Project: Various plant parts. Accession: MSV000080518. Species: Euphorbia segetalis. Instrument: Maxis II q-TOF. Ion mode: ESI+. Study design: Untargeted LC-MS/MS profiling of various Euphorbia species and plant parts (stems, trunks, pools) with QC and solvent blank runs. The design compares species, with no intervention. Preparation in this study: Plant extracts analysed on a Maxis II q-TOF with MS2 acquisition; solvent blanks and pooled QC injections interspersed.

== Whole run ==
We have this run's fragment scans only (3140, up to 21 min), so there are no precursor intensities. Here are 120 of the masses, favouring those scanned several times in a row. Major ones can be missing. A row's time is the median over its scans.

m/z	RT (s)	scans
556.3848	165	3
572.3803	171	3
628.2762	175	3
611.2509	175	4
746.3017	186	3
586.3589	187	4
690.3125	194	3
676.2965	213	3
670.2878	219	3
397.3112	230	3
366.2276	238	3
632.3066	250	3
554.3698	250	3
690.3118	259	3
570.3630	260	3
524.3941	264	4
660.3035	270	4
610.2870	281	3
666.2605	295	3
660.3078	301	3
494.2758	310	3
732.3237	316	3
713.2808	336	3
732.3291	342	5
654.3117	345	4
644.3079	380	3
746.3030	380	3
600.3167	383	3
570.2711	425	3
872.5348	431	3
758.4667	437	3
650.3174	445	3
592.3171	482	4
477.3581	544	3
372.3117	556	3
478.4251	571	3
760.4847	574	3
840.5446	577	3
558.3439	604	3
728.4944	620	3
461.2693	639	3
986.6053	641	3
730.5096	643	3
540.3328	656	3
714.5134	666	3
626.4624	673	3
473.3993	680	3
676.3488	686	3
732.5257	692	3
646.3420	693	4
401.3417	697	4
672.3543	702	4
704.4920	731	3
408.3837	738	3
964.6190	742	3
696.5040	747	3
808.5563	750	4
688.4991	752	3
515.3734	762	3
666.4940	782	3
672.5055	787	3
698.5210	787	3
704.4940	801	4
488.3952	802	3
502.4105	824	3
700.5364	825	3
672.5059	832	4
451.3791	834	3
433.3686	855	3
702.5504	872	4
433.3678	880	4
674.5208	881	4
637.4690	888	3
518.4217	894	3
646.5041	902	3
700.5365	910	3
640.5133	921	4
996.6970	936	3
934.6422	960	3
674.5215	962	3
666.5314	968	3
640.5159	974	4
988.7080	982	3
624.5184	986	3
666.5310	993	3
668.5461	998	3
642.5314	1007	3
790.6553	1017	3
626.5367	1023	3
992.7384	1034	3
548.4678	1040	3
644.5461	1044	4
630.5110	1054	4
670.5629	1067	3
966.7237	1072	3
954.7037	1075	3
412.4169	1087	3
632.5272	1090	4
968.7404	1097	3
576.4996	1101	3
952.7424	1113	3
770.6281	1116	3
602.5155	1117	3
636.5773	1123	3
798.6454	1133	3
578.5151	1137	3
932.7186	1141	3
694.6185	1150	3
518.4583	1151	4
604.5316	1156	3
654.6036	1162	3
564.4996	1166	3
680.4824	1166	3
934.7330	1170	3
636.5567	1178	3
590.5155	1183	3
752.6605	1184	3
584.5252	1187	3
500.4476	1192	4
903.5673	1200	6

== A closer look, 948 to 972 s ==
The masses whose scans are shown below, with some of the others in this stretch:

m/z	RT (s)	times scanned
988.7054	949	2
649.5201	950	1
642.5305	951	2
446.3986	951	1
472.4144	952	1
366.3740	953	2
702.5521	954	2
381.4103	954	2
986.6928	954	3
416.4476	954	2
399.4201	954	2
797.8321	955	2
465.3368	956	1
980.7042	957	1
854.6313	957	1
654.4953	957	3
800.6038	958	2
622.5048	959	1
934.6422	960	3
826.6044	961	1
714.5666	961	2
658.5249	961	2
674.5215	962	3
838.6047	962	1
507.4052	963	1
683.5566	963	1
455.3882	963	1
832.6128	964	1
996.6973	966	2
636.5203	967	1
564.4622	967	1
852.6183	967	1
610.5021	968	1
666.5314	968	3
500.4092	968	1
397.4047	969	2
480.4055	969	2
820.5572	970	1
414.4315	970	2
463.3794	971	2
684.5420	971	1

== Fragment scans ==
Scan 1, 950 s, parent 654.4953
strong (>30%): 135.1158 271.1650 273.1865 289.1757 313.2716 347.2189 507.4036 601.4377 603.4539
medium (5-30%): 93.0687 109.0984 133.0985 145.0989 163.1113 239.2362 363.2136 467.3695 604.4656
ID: Small ions: 163.1113 C11H15O+, 135.1158 C10H15+. Formula: undetermined. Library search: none.

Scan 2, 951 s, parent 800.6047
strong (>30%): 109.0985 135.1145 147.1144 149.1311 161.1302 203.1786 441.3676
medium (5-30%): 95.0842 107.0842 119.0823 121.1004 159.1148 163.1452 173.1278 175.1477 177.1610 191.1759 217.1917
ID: Best ion formula, uncertain: C48H82NO8+. This scan alone may not settle the call.

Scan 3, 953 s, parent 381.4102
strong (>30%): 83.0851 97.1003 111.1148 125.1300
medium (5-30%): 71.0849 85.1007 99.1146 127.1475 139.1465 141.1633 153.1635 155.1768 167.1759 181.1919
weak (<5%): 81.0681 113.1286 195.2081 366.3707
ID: Small ions: 153.1635 C11H21+, 141.1633 C10H21+, 127.1475 C9H19+, 97.1003 C7H13+, 85.1007 C6H13+, 83.0851 C6H11+, 71.0849 C5H11+. Formula: undetermined. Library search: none.

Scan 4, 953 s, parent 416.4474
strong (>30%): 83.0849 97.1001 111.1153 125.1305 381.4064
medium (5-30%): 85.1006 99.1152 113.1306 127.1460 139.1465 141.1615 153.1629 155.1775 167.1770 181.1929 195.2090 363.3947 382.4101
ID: Small ions: 153.1629 C11H21+, 85.1006 C6H13+, 83.0849 C6H11+. Formula: undetermined. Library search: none.

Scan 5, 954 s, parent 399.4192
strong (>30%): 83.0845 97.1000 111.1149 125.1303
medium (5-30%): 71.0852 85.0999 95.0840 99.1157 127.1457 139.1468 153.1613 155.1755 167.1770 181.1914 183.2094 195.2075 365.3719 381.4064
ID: Precursor loses H2O to 381.4064. Small ions: 83.0845 C6H11+, 71.0852 C5H11+. Formula: undetermined. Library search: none.

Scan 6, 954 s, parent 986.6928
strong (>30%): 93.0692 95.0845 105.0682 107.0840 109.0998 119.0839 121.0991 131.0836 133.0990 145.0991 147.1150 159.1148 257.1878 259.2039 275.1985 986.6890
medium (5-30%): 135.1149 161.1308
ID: Small ions: 95.0845 C7H11+, 93.0692 C7H9+. Formula: undetermined. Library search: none.

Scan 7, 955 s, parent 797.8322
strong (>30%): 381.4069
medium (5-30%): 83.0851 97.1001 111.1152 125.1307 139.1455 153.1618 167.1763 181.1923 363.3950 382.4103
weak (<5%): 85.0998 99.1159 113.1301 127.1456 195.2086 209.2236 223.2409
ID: Best ion formula, uncertain: C52H109O4+. Estimated probability 0.85. Likely class: Fatty Acyls. Another ion of the same compound would help confirm this.
Annotated peaks: 83.0851 C6H11+; 97.1001 C7H13+; 381.4069 C26H53O+

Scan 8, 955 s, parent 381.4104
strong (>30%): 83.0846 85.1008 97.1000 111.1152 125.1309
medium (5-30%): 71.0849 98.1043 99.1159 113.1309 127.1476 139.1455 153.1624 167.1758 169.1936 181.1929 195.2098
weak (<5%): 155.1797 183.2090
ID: Small ions: 127.1476 C9H19+, 99.1159 C7H15+, 85.1008 C6H13+, 83.0846 C6H11+, 71.0849 C5H11+. Formula: undetermined. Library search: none.

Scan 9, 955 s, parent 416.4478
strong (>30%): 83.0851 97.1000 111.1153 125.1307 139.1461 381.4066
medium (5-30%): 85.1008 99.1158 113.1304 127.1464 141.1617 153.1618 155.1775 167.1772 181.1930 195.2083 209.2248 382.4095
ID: Small ions: 99.1158 C7H15+, 85.1008 C6H13+, 83.0851 C6H11+. Formula: undetermined. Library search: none.

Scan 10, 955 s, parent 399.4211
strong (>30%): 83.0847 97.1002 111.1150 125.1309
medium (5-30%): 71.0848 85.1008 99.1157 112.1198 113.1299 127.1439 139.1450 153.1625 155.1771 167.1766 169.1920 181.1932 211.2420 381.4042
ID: Small ions: 97.1002 C7H13+, 85.1008 C6H13+, 83.0847 C6H11+, 71.0848 C5H11+. Formula: undetermined. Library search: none.

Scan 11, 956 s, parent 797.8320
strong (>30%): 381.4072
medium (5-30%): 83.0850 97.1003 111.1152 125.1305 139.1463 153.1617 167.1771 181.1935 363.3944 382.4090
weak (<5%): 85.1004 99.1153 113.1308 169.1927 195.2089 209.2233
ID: Best ion formula, uncertain: C52H109O4+. Another ion of the same compound would help confirm this. Estimated probability 0.71.
Annotated peaks: 83.0850 C6H11+; 85.1004 C6H13+; 97.1003 C7H13+; 381.4072 C26H53O+

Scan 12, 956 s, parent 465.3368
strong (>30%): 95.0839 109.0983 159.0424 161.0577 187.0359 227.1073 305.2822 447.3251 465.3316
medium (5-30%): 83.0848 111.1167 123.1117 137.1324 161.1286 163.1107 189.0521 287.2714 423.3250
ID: Precursor loses H2O to 447.3251, C2H2O to 423.3250. Small ions: 137.1324 C10H17+, 111.1167 C8H15+, 83.0848 C6H11+. Formula: undetermined. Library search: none.

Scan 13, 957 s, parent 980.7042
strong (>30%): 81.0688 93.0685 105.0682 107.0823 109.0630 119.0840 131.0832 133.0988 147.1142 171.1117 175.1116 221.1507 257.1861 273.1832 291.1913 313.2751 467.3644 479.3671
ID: Formula: undetermined. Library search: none.

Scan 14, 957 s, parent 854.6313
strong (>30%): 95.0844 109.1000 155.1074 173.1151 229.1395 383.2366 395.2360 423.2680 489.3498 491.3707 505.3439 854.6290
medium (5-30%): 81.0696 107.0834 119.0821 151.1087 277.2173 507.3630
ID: Small ions: 81.0696 C6H9+. Formula: undetermined. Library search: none.

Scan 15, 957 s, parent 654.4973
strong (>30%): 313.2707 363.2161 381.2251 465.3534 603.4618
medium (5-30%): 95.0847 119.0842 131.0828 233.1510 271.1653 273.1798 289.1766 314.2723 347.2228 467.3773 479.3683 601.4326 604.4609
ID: Small ions: 95.0847 C7H11+. Formula: undetermined. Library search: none.

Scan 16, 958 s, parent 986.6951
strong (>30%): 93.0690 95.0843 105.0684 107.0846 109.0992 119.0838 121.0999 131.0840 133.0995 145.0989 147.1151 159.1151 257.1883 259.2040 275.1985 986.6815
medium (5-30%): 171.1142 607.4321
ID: Small ions: 107.0846 C8H11+, 93.0690 C7H9+. Formula: undetermined. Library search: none.

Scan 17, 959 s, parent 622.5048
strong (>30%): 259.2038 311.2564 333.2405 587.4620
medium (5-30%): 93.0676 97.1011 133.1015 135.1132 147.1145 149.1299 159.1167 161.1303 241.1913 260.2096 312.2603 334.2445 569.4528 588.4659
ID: Best ion formula, uncertain: C37H68NO6+.
Annotated peaks: 97.1011 C7H13+; 159.1167 C12H15+; 259.2038 C18H27O+; 311.2564 C19H35O3+; 333.2405 C21H33O3+; 569.4528 C37H61O4+ (2 H2O + NH3 lost)

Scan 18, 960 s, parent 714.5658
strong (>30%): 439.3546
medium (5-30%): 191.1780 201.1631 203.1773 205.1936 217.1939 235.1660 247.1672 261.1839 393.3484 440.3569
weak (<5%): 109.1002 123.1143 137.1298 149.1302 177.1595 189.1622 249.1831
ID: C44H76NO6+; most likely C44H72O6 as [M+NH4]+. No structure assigned. Estimated probability 0.97. Likely class: Prenol lipids.
Annotated peaks: 109.1002 C8H13+; 191.1780 C14H23+; 201.1631 C15H21+; 205.1936 C15H25+; 217.1939 C16H25+; 261.1839 C17H25O2+; 439.3546 C30H47O2+

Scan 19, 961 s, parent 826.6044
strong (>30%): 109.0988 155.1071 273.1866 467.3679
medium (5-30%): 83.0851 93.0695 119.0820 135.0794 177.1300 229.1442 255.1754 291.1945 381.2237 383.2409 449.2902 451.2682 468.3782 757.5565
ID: Small ions: 93.0695 C7H9+, 83.0851 C6H11+. Formula: undetermined. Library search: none.

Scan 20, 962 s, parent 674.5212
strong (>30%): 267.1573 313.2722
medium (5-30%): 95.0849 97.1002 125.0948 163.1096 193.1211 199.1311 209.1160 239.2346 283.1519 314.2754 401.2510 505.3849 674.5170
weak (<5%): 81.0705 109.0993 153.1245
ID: C37H72NO9+; most likely C37H68O9 as [M+NH4]+. No structure assigned. Estimated probability 0.93.
Annotated peaks: 81.0705 C6H9+; 95.0849 C7H11+; 97.1002 C7H13+; 125.0948 C8H13O+; 193.1211 C12H17O2+; 209.1160 C12H17O3+; 267.1573 C15H23O4+; 313.2722 C19H37O3+; 401.2510 C21H37O7+; 674.5170 C37H72NO9+ precursor

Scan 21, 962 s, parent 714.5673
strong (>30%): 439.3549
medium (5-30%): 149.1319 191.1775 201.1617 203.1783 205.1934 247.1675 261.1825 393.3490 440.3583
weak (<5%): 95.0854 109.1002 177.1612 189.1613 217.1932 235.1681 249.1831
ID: C44H76NO6+; most likely C44H72O6 as [M+NH4]+. No structure assigned. Estimated probability 0.97. Likely class: Prenol lipids.
Annotated peaks: 149.1319 C11H17+; 203.1783 C15H23+; 235.1681 C15H23O2+; 247.1675 C16H23O2+; 249.1831 C16H25O2+; 393.3490 C29H45+; 439.3549 C30H47O2+

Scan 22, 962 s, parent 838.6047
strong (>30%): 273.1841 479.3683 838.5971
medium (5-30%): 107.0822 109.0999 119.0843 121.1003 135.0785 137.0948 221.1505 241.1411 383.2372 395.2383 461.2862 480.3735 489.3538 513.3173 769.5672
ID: Formula: undetermined. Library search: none.

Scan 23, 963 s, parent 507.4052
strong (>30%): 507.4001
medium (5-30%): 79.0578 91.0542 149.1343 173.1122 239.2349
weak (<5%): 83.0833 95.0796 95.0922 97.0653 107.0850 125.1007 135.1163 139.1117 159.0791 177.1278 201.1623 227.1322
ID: Small ions: 139.1117 C9H15O+, 135.1163 C10H15+, 107.0850 C8H11+, 97.0653 C6H9O+, 91.0542 C7H7+. Formula: undetermined. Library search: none.

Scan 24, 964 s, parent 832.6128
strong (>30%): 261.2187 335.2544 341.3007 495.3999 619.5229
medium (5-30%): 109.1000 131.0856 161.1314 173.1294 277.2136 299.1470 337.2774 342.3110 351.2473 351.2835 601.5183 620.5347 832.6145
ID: Small ions: 161.1314 C12H17+, 131.0856 C10H11+. Formula: undetermined. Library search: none.

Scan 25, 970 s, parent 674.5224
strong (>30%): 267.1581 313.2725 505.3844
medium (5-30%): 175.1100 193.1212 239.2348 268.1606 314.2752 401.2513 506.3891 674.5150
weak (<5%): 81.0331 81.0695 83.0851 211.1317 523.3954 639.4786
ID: C37H72NO9+; most likely C37H68O9 as [M+NH4]+. No structure assigned. Estimated probability 0.92.
Annotated peaks: 193.1212 C12H17O2+; 267.1581 C15H23O4+; 313.2725 C19H37O3+; 401.2513 C21H37O7+; 674.5150 C37H72NO9+ precursor

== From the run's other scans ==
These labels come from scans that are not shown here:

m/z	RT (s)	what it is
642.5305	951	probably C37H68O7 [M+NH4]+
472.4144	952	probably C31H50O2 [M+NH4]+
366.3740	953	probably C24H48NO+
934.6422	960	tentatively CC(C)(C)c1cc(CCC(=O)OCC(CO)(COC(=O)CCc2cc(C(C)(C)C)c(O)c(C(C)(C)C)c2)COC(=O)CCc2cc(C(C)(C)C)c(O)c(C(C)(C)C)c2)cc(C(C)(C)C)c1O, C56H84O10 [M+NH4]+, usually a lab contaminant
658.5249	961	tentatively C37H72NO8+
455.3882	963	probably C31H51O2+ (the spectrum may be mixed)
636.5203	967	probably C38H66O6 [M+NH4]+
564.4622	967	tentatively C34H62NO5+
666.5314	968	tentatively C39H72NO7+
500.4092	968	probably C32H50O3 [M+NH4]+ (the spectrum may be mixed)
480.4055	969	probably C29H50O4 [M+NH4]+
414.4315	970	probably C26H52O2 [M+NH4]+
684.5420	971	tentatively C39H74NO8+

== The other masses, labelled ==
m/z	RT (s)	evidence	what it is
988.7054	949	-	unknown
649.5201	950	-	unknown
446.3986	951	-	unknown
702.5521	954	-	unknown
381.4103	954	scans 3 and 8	unknown
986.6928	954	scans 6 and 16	unknown
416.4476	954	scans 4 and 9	unknown
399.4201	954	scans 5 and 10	unknown
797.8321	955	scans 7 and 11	tentatively C52H109O4+
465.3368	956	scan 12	unknown
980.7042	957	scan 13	unknown
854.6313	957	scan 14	unknown
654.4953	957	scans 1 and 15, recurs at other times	unknown (perhaps background, or a peak's tail)
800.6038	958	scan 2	tentatively C48H82NO8+
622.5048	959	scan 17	tentatively C37H68NO6+
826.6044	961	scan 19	unknown
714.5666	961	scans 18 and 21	probably C44H72O6 [M+NH4]+
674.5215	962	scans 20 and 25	probably C37H68O9 [M+NH4]+
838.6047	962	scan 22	unknown
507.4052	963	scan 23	unknown
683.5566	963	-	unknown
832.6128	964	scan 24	unknown
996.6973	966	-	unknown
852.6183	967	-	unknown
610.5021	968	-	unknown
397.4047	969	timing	probably [M+H]+ of the molecule that gives 414.4315 (C26H52O2)
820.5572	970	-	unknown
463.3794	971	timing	probably [M+H]+ of the molecule that gives 480.4055 (C29H50O4)

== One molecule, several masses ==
- At 969 s, 2 masses probably come from one molecule, C29H50O4: 480.4055 [M+NH4]+ and 463.3794 [M+H]+.
- At 970 s, 2 masses probably come from one molecule, C26H52O2: 414.4315 [M+NH4]+ and 397.4047 [M+H]+.